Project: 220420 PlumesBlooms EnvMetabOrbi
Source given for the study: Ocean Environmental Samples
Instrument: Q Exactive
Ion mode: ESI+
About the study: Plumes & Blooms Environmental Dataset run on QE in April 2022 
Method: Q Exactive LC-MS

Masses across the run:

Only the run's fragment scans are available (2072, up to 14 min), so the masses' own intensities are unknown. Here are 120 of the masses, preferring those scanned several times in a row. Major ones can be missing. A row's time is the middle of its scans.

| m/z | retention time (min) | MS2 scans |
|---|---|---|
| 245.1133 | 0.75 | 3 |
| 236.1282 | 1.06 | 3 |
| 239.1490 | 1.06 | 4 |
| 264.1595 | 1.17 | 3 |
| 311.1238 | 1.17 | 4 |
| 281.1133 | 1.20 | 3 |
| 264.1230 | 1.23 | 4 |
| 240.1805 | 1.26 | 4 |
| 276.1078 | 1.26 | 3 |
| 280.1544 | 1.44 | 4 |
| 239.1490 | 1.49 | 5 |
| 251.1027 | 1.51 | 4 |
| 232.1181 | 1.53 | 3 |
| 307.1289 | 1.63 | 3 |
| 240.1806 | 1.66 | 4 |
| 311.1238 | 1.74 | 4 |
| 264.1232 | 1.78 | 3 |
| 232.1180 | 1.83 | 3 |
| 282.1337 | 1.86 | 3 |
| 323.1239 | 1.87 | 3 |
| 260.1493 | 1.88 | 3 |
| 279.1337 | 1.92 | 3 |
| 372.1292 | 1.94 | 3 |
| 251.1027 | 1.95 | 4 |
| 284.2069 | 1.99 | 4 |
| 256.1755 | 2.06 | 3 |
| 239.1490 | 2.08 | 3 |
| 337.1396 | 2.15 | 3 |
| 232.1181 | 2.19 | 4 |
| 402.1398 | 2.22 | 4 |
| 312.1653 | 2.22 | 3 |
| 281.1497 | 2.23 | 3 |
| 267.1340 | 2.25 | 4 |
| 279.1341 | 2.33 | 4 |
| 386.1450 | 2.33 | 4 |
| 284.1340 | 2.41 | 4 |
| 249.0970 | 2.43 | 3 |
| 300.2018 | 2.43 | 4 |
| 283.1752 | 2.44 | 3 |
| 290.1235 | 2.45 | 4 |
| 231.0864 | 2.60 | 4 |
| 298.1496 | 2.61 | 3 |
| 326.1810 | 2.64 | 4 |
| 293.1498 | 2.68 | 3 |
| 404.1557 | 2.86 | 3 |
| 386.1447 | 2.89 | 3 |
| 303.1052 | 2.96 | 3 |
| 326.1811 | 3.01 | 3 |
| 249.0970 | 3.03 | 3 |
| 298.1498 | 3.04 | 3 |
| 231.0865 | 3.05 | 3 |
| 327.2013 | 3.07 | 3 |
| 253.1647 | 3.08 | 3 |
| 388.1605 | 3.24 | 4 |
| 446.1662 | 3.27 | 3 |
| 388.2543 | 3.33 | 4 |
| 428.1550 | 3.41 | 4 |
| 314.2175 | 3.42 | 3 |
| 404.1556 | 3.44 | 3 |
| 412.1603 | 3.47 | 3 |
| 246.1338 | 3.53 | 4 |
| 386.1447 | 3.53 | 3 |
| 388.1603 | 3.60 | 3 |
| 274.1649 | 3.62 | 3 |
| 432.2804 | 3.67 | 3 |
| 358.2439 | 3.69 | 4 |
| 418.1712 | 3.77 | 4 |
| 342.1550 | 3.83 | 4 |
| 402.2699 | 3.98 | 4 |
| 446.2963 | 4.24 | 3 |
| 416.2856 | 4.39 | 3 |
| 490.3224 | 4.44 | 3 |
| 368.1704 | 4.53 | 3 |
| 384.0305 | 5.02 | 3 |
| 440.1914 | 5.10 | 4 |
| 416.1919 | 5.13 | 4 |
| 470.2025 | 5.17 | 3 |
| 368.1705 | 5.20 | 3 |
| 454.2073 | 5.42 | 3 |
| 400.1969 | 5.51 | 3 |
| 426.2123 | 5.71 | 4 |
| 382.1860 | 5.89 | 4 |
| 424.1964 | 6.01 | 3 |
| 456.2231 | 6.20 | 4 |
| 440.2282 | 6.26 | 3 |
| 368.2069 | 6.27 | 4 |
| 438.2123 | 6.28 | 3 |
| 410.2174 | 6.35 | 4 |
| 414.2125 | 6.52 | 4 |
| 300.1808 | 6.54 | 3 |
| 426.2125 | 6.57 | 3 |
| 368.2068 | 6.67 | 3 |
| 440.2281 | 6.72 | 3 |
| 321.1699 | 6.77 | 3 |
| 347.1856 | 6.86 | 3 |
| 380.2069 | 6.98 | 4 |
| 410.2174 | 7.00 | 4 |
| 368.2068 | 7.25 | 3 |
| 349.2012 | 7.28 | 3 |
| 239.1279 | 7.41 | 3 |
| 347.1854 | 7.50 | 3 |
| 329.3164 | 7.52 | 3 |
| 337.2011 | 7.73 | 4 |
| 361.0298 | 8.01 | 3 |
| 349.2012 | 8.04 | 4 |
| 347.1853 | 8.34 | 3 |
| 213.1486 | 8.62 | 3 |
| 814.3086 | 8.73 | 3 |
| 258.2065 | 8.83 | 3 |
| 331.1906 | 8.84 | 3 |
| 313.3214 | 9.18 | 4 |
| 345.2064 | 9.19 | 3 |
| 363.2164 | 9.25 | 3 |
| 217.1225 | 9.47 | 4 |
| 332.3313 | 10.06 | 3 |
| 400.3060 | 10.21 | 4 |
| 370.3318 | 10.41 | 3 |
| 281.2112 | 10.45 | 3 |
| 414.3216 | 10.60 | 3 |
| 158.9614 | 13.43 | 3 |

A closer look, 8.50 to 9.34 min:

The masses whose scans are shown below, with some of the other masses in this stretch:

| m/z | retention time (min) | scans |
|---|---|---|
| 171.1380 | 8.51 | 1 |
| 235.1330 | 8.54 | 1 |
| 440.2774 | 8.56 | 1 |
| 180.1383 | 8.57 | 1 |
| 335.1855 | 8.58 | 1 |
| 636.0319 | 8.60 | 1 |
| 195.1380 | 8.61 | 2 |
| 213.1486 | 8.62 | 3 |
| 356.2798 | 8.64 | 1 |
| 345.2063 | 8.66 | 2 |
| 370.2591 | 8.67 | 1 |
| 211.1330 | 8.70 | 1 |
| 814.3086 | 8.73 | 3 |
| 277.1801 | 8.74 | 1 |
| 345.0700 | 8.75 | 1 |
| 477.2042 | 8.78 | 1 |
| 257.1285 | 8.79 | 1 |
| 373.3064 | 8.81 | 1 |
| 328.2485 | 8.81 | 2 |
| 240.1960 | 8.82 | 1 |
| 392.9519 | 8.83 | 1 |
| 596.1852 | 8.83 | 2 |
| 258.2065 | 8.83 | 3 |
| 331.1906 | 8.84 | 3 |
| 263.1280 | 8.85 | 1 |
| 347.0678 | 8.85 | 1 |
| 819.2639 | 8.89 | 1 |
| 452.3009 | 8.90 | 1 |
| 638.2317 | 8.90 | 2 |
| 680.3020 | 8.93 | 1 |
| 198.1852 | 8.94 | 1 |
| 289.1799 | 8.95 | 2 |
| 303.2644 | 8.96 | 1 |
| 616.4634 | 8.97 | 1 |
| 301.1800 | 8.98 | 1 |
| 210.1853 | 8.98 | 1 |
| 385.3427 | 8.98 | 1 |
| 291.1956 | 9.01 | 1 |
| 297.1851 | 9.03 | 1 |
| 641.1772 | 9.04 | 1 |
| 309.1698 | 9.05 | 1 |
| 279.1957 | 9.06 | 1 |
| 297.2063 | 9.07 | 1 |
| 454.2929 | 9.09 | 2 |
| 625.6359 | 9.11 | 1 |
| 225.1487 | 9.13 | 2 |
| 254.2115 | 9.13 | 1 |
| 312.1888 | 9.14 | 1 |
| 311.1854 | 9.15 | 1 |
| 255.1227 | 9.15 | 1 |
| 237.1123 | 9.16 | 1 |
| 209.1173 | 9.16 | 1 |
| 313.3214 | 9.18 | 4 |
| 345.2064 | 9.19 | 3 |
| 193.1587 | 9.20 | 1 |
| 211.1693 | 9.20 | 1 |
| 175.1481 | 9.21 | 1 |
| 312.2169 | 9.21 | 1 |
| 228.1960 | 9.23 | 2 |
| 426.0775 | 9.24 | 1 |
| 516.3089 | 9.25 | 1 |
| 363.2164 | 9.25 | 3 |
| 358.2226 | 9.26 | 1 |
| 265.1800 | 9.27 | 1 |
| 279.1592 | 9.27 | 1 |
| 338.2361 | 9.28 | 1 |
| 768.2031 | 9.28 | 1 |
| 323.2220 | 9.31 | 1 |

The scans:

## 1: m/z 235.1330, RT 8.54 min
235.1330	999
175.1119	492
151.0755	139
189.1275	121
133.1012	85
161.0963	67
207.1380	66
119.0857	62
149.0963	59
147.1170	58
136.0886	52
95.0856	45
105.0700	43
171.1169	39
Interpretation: Ion formula C14H19O3+; adduct and structure open. Estimated probability 1.00.
Peak assignments: 95.0856 C7H11+; 105.0700 C8H9+; 119.0857 C9H11+; 133.1012 C10H13+; 136.0886 C9H12O+•; 147.1170 C11H15+; 149.0963 C10H13O+; 151.0755 C9H11O2+; 161.0963 C11H13O+; 171.1169 C13H15+; 175.1119 C12H15O+; 189.1275 C13H17O+; 207.1380 C13H19O2+; 235.1330 C14H19O3+ (precursor)

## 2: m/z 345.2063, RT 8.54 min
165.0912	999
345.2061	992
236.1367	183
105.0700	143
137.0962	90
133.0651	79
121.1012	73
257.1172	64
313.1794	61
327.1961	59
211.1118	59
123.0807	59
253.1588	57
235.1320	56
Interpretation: Ion formula C21H29O4+; adduct and structure open. Estimated probability 1.00.
Peak assignments: 105.0700 C8H9+; 121.1012 C9H13+; 123.0807 C8H11O+; 133.0651 C9H9O+; 137.0962 C9H13O+; 165.0912 C10H13O2+; 211.1118 C15H15O+; 253.1588 C18H21O+; 257.1172 C16H17O3+; 313.1794 C20H25O3+; 327.1961 C21H27O3+; 345.2061 C21H29O4+ (precursor)

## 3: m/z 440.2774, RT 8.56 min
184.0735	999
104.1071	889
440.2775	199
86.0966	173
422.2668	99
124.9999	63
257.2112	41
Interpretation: LPC 12:0, C20H42NO7P, [M+H]+; lysophosphatidylcholine by its class-specific fragments.
Peak assignments: 86.0966 C5H12N+; 104.1071 C5H14NO+; 124.9999 C2H6O4P+; 184.0735 C5H15NO4P+; 257.2112 C15H29O3+; 422.2668 C20H41NO6P+; 440.2775 C20H43NO7P+ (precursor)

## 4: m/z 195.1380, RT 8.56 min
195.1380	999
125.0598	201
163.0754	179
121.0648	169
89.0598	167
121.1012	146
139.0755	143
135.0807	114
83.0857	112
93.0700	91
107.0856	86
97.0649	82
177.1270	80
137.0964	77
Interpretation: Likely formula C12H18O2 ([M+H]+, ion C12H19O2+). Estimated probability 0.83.
Peak assignments: 83.0857 C6H11+; 93.0700 C7H9+; 97.0649 C6H9O+; 107.0856 C8H11+; 121.0648 C8H9O+; 121.1012 C9H13+; 125.0598 C7H9O2+; 135.0807 C9H11O+; 137.0964 C9H13O+; 139.0755 C8H11O2+; 177.1270 C12H17O+; 195.1380 C12H19O2+ (precursor)

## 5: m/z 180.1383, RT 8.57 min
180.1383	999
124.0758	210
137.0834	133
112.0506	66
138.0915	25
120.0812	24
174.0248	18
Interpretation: Ion formula C11H18NO+; adduct and structure open. Estimated probability 1.00.
Peak assignments: 120.0812 C8H10N+; 124.0758 C7H10NO+; 137.0834 C8H11NO+•; 138.0915 C8H12NO+; 180.1383 C11H18NO+ (precursor)

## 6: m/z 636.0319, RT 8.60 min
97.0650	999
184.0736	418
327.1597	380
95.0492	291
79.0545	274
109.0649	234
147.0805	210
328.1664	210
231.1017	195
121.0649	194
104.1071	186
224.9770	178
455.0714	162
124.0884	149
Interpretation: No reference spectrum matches. Formula: undetermined. Fragments with one fitting formula: 121.0649 C8H9O+, 109.0649 C7H9O+, 104.1071 C5H14NO+, 97.0650 C6H9O+, 95.0492 C6H7O+, 79.0545 C6H7+. Commonly read as 104.1071 (choline), though other structures fit.

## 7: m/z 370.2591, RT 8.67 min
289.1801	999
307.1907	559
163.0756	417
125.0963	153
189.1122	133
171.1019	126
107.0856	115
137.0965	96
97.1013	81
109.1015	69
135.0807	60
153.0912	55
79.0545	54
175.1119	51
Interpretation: Likely formula C20H32O5 ([M+NH4]+, ion C20H36NO5+). Estimated probability 0.97.
Peak assignments: 79.0545 C6H7+; 97.1013 C7H13+; 107.0856 C8H11+; 109.1015 C8H13+; 125.0963 C8H13O+; 135.0807 C9H11O+; 137.0965 C9H13O+; 153.0912 C9H13O2+; 163.0756 C10H11O2+; 171.1019 C9H15O3+; 175.1119 C12H15O+; 189.1122 C9H17O4+; 289.1801 C18H25O3+; 307.1907 C18H27O4+

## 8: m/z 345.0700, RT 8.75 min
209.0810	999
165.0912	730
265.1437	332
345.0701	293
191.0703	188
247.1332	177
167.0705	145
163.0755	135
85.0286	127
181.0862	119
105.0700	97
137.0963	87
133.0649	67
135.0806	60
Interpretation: Tentative composition C15H22BrO4+. Estimated probability 0.53.
Peak assignments: 85.0286 C4H5O2+; 105.0700 C8H9+; 133.0649 C9H9O+; 135.0806 C9H11O+; 137.0963 C9H13O+; 163.0755 C10H11O2+; 165.0912 C10H13O2+; 167.0705 C9H11O3+; 181.0862 C10H13O3+; 209.0810 C11H13O4+; 247.1332 C15H19O3+; 265.1437 C15H21O4+; 345.0701 C15H22BrO4+ (precursor)

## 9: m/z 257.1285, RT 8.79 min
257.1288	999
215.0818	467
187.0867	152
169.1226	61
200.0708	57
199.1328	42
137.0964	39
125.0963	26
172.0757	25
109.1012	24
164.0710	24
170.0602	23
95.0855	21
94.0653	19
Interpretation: Tentative: IPPD-Q (C15H16N2O2, [M+H]+), CC(C)NC1=CC(=O)C(Nc2ccccc2)=CC1=O, or a close isomer.
Peak assignments: 94.0653 C6H8N+; 164.0710 C9H10NO2+; 170.0602 C11H8NO+; 172.0757 C11H10NO+; 187.0867 C11H11N2O+; 200.0708 C12H10NO2+; 215.0818 C12H11N2O2+; 257.1288 C15H17N2O2+ (precursor)

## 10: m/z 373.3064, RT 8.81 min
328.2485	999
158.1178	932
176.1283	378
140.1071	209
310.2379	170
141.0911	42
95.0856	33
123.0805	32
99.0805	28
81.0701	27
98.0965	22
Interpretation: Tentative composition C20H41N2O4+. Estimated probability 0.71.
Peak assignments: 140.1071 C8H14NO+; 141.0911 C8H13O2+; 158.1178 C8H16NO2+; 176.1283 C8H18NO3+; 310.2379 C18H32NO3+; 328.2485 C18H34NO4+

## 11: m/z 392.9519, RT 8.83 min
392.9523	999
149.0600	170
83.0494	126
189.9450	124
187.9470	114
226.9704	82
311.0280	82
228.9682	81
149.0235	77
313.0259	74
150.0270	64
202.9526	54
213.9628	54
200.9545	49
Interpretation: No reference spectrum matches. Tentative formulas, best first: C12H12BrCl2N4O2+ 0.16. Fragments with one fitting formula: 83.0494 C5H7O+.

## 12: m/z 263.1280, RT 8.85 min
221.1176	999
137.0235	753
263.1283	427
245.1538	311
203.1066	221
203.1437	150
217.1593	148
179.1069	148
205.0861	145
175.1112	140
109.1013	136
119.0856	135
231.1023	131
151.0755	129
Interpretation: Ion formula C15H19O4+; adduct and structure open. Estimated probability 1.00.
Peak assignments: 109.1013 C8H13+; 119.0856 C9H11+; 137.0235 C7H5O3+; 151.0755 C9H11O2+; 175.1112 C12H15O+; 179.1069 C11H15O2+; 203.1066 C13H15O2+; 205.0861 C12H13O3+; 221.1176 C13H17O3+; 231.1023 C14H15O3+; 263.1283 C15H19O4+ (precursor)

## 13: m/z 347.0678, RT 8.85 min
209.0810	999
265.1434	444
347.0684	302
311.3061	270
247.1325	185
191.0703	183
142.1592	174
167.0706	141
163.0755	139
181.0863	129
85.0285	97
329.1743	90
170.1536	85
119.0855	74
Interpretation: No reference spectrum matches. Formula: undetermined. Fragments with one fitting formula: 167.0706 C9H11O3+, 142.1592 C9H20N+, 119.0855 C9H11+, 85.0285 C4H5O2+.

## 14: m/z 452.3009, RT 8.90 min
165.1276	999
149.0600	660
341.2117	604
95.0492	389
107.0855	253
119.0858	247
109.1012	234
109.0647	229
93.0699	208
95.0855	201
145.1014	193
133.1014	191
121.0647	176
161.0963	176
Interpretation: Tentative composition C25H42NO6+. Estimated probability 0.81.
Peak assignments: 93.0699 C7H9+; 95.0492 C6H7O+; 95.0855 C7H11+; 107.0855 C8H11+; 109.0647 C7H9O+; 109.1012 C8H13+; 119.0858 C9H11+; 121.0647 C8H9O+; 133.1014 C10H13+; 145.1014 C11H13+; 149.0600 C9H9O2+; 161.0963 C11H13O+; 165.1276 C11H17O+; 341.2117 C22H29O3+

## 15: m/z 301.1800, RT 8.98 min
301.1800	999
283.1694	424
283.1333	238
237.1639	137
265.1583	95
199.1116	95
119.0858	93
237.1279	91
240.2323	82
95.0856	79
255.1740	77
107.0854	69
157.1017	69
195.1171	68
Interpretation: Ion formula C19H25O3+; adduct and structure open. Estimated probability 1.00.
Peak assignments: 95.0856 C7H11+; 107.0854 C8H11+; 119.0858 C9H11+; 157.1017 C12H13+; 195.1171 C15H15+; 199.1116 C14H15O+; 237.1279 C17H17O+; 237.1639 C18H21+; 255.1740 C18H23O+; 265.1583 C19H21O+; 283.1694 C19H23O2+; 301.1800 C19H25O3+ (precursor)

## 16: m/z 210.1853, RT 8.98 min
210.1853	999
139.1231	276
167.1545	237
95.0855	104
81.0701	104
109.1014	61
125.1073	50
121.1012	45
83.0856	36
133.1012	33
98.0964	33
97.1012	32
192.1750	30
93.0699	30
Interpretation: Tentative composition C13H24NO+.

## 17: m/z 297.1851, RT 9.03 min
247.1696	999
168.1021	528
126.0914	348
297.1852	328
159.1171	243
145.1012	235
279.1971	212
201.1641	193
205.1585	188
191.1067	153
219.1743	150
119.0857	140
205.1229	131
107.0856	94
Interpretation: Ion formula C20H25O2+; adduct and structure open. Estimated probability 1.00.
Peak assignments: 107.0856 C8H11+; 119.0857 C9H11+; 145.1012 C11H13+; 159.1171 C12H15+; 191.1067 C12H15O2+; 201.1641 C15H21+; 205.1229 C13H17O2+; 205.1585 C14H21O+; 247.1696 C16H23O2+; 297.1852 C20H25O2+ (precursor)

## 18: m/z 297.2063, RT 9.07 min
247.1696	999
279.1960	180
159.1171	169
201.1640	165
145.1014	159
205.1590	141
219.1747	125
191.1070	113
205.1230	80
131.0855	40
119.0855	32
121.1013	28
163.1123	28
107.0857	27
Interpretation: Ion formula C17H29O4+; adduct and structure open. Estimated probability 1.00.
Peak assignments: 131.0855 C10H11+; 145.1014 C11H13+; 159.1171 C12H15+; 201.1640 C15H21+; 205.1590 C14H21O+; 219.1747 C15H23O+; 247.1696 C16H23O2+; 279.1960 C17H27O3+

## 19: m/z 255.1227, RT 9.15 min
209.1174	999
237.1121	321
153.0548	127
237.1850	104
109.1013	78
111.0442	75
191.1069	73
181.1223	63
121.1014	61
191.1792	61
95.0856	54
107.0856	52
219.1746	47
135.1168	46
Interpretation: Ion formula C13H19O5+; adduct and structure open. Estimated probability 1.00.
Peak assignments: 95.0856 C7H11+; 107.0856 C8H11+; 109.1013 C8H13+; 111.0442 C6H7O2+; 121.1014 C9H13+; 135.1168 C10H15+; 153.0548 C8H9O3+; 181.1223 C11H17O2+; 191.1069 C12H15O2+; 209.1174 C12H17O3+; 237.1121 C13H17O4+

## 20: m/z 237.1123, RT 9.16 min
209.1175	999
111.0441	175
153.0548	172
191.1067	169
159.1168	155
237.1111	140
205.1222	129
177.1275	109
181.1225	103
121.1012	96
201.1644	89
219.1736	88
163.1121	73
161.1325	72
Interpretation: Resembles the [M+H]+ spectrum of a known compound (CC1=C2C3OC(=O)C(C)(O)C3CCC2(C)CCC1=O, m/z 265.1434); the precursor differs by -C2H4. Ion C13H17O4+, neutral C13H16O4. The scaffold is a hypothesis.
Peak assignments: 111.0441 C6H7O2+; 121.1012 C9H13+; 159.1168 C12H15+; 163.1121 C11H15O+; 181.1225 C11H17O2+; 191.1067 C12H15O2+; 209.1175 C12H17O3+; 237.1111 C13H17O4+ (precursor)

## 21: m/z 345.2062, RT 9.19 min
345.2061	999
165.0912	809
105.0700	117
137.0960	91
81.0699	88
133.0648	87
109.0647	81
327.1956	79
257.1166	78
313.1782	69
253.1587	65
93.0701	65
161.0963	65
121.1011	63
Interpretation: Ion formula C21H29O4+; adduct and structure open. Estimated probability 1.00.
Peak assignments: 81.0699 C6H9+; 93.0701 C7H9+; 105.0700 C8H9+; 109.0647 C7H9O+; 121.1011 C9H13+; 133.0648 C9H9O+; 137.0960 C9H13O+; 161.0963 C11H13O+; 165.0912 C10H13O2+; 253.1587 C18H21O+; 257.1166 C16H17O3+; 327.1956 C21H27O3+; 345.2061 C21H29O4+ (precursor)

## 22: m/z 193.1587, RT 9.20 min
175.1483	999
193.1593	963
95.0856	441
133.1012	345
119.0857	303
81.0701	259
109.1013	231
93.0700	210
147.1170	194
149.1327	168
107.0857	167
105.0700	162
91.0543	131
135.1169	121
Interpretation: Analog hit: FA 14:1 | [M+H-H2O]+ | delta -16.0313 | -CH4. That gives C13H21O+. The scaffold is a hypothesis.
Peak assignments: 81.0701 C6H9+; 91.0543 C7H7+; 93.0700 C7H9+; 95.0856 C7H11+; 105.0700 C8H9+; 107.0857 C8H11+; 109.1013 C8H13+; 119.0857 C9H11+; 133.1012 C10H13+; 135.1169 C10H15+; 147.1170 C11H15+; 149.1327 C11H17+; 175.1483 C13H19+; 193.1593 C13H21O+ (precursor)

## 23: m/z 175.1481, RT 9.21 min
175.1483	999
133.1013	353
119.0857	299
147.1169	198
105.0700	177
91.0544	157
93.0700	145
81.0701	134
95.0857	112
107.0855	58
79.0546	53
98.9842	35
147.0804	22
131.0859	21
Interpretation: Ion formula C13H19+; adduct and structure open. Estimated probability 1.00.
Peak assignments: 79.0546 C6H7+; 81.0701 C6H9+; 91.0544 C7H7+; 93.0700 C7H9+; 95.0857 C7H11+; 105.0700 C8H9+; 107.0855 C8H11+; 119.0857 C9H11+; 131.0859 C10H11+; 133.1013 C10H13+; 147.1169 C11H15+; 175.1483 C13H19+ (precursor)
Ranked candidates for C13H20O [M+H-H2O]+: 2,5,5-trimethyl-1,3,6,7-tetrahydronaphthalen-2-ol, CC1(O)CC=C2C(=CCCC2(C)C)C1 (0.12); CC1=CC2=CC(O)CC(C)(C)C2CC1 (in silico) (0.03); something else (0.85)

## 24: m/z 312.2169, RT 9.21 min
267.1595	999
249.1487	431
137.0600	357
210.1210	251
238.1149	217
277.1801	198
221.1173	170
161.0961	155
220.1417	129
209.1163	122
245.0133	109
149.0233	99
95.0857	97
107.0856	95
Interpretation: Likely formula C17H26O4 ([M+NH4]+, ion C17H30NO4+). Estimated probability 0.91.
Peak assignments: 95.0857 C7H11+; 107.0856 C8H11+; 137.0600 C8H9O2+; 149.0233 C8H5O3+; 161.0961 C11H13O+; 249.1487 C15H21O3+; 267.1595 C15H23O4+; 277.1801 C17H25O3+

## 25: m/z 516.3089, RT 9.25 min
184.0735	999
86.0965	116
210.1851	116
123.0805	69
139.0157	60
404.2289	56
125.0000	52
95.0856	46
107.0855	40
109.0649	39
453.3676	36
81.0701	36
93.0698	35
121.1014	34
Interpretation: A weak lead: LPC 18:4, C26H46NO7P, [M+H]+. A better scan would help confirm this. Estimated probability 0.62.
Peak assignments: 86.0965 C5H12N+; 95.0856 C7H11+; 107.0855 C8H11+; 123.0805 C8H11O+; 125.0000 C2H6O4P+; 139.0157 C3H8O4P+; 184.0735 C5H15NO4P+; 210.1851 C13H24NO+

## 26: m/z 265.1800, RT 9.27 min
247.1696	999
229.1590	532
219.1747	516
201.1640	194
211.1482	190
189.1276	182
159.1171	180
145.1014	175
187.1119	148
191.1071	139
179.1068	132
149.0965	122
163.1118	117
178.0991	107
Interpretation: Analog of Damsin (C=C1C(=O)OC2C1CCC(C)C1CCC(=O)C12C); mass difference +16.0313, +CH4. That gives C16H24O3 ([M+H]+). Treat the relationship as a lead only.
Peak assignments: 145.1014 C11H13+; 149.0965 C10H13O+; 159.1171 C12H15+; 163.1118 C11H15O+; 187.1119 C13H15O+; 189.1276 C13H17O+; 191.1071 C12H15O2+; 201.1640 C15H21+; 211.1482 C16H19+; 219.1747 C15H23O+; 229.1590 C16H21O+; 247.1696 C16H23O2+

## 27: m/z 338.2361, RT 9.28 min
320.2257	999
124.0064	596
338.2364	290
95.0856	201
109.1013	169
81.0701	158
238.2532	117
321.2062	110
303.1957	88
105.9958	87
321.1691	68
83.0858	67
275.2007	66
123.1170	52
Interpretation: Likely formula C16H35NO4S ([M+H]+, ion C16H36NO4S+). Estimated probability 0.97.
Peak assignments: 81.0701 C6H9+; 83.0858 C6H11+; 95.0856 C7H11+; 105.9958 C2H4NO2S+; 109.1013 C8H13+; 123.1170 C9H15+; 124.0064 C2H6NO3S+; 238.2532 C16H32N+; 320.2257 C16H34NO3S+; 338.2364 C16H36NO4S+ (precursor)
Ranked candidates for C16H35NO4S [M+H]+: CCCCCCCCCCCCCC(O)C(N)CS(=O)(=O)O (in silico) (0.12); something else (0.88)

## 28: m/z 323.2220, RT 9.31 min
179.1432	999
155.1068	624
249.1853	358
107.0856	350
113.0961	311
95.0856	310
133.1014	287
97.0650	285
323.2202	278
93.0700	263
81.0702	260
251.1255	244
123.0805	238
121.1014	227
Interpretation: Ion formula C19H31O4+; adduct and structure open. A better scan would help confirm this. Estimated probability 0.92.
Peak assignments: 81.0702 C6H9+; 93.0700 C7H9+; 95.0856 C7H11+; 97.0650 C6H9O+; 107.0856 C8H11+; 113.0961 C7H13O+; 121.1014 C9H13+; 123.0805 C8H11O+; 133.1014 C10H13+; 155.1068 C9H15O2+; 179.1432 C12H19O+; 249.1853 C16H25O2+; 323.2202 C19H31O4+ (precursor)

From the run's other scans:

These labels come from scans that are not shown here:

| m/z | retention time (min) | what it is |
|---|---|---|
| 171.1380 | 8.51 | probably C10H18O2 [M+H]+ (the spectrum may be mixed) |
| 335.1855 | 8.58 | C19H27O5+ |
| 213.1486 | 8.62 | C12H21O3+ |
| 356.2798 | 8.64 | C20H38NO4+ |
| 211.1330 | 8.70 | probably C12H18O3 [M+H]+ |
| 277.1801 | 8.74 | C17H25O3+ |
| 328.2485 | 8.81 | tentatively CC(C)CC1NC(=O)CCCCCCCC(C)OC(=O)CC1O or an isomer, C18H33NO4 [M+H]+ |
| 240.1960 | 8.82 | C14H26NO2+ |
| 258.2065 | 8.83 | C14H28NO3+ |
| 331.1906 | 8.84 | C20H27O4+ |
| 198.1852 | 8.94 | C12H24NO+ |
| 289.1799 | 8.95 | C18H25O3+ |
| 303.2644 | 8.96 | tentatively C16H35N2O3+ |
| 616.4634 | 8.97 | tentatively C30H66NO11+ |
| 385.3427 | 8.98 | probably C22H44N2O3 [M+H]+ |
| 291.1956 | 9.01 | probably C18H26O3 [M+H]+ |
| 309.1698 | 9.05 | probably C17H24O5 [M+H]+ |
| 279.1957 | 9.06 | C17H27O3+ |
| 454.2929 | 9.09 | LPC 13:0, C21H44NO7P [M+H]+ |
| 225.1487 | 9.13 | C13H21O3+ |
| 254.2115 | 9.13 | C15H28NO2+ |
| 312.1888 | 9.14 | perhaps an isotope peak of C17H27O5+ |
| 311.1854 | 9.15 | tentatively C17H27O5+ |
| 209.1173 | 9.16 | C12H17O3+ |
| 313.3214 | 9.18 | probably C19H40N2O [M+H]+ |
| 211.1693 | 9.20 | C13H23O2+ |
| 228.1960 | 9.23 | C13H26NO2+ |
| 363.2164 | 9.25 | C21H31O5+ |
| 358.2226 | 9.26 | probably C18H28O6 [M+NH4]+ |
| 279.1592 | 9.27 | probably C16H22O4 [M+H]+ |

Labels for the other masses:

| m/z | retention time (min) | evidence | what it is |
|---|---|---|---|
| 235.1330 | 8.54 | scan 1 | C14H19O3+ |
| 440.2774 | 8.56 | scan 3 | LPC 12:0, C20H42NO7P [M+H]+ |
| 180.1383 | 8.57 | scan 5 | C11H18NO+ |
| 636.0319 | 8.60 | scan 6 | unassigned |
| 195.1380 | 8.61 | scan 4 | probably C12H18O2 [M+H]+ |
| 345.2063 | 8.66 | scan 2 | C21H29O4+ |
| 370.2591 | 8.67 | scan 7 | probably C20H32O5 [M+NH4]+ |
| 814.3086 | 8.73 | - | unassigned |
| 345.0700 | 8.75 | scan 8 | tentatively C15H22BrO4+ |
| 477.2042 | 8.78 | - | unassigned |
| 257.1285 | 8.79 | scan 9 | tentatively IPPD-Q or an isomer, C15H16N2O2 [M+H]+, usually a lab contaminant |
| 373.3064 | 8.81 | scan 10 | tentatively C20H41N2O4+ |
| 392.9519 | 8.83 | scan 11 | unassigned |
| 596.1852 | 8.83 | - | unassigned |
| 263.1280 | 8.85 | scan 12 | C15H19O4+ |
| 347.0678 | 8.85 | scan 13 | unassigned |
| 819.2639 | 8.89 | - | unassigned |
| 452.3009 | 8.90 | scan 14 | tentatively C25H42NO6+ |
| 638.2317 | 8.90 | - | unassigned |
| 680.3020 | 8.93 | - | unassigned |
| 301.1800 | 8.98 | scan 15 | C19H25O3+ |
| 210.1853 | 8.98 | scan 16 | tentatively C13H24NO+ |
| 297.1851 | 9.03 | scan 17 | C20H25O2+ |
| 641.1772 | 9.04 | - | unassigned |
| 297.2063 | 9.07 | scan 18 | C17H29O4+ |
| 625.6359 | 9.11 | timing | probably [2M+H]+ of the molecule that gives 313.3214 (C19H40N2O) |
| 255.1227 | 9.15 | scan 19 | C13H19O5+ |
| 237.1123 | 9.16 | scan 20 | probably C13H16O4 [M+H]+ |
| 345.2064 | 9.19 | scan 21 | C21H29O4+ |
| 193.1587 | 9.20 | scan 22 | C13H21O+ |
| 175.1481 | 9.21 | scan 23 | C13H19+ |
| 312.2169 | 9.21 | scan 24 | probably C17H26O4 [M+NH4]+ |
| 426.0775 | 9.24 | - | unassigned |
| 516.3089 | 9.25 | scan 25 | tentatively LPC 18:4, C26H46NO7P [M+H]+ |
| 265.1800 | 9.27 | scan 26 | probably C16H24O3 [M+H]+ |
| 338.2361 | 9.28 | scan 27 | probably C16H35NO4S [M+H]+ |
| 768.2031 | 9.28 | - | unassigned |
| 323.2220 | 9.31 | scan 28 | probably C19H31O4+ |

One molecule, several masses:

- At 9.18 min, 2 masses probably come from one molecule, C19H40N2O: 313.3214 [M+H]+ and 625.6359 [2M+H]+.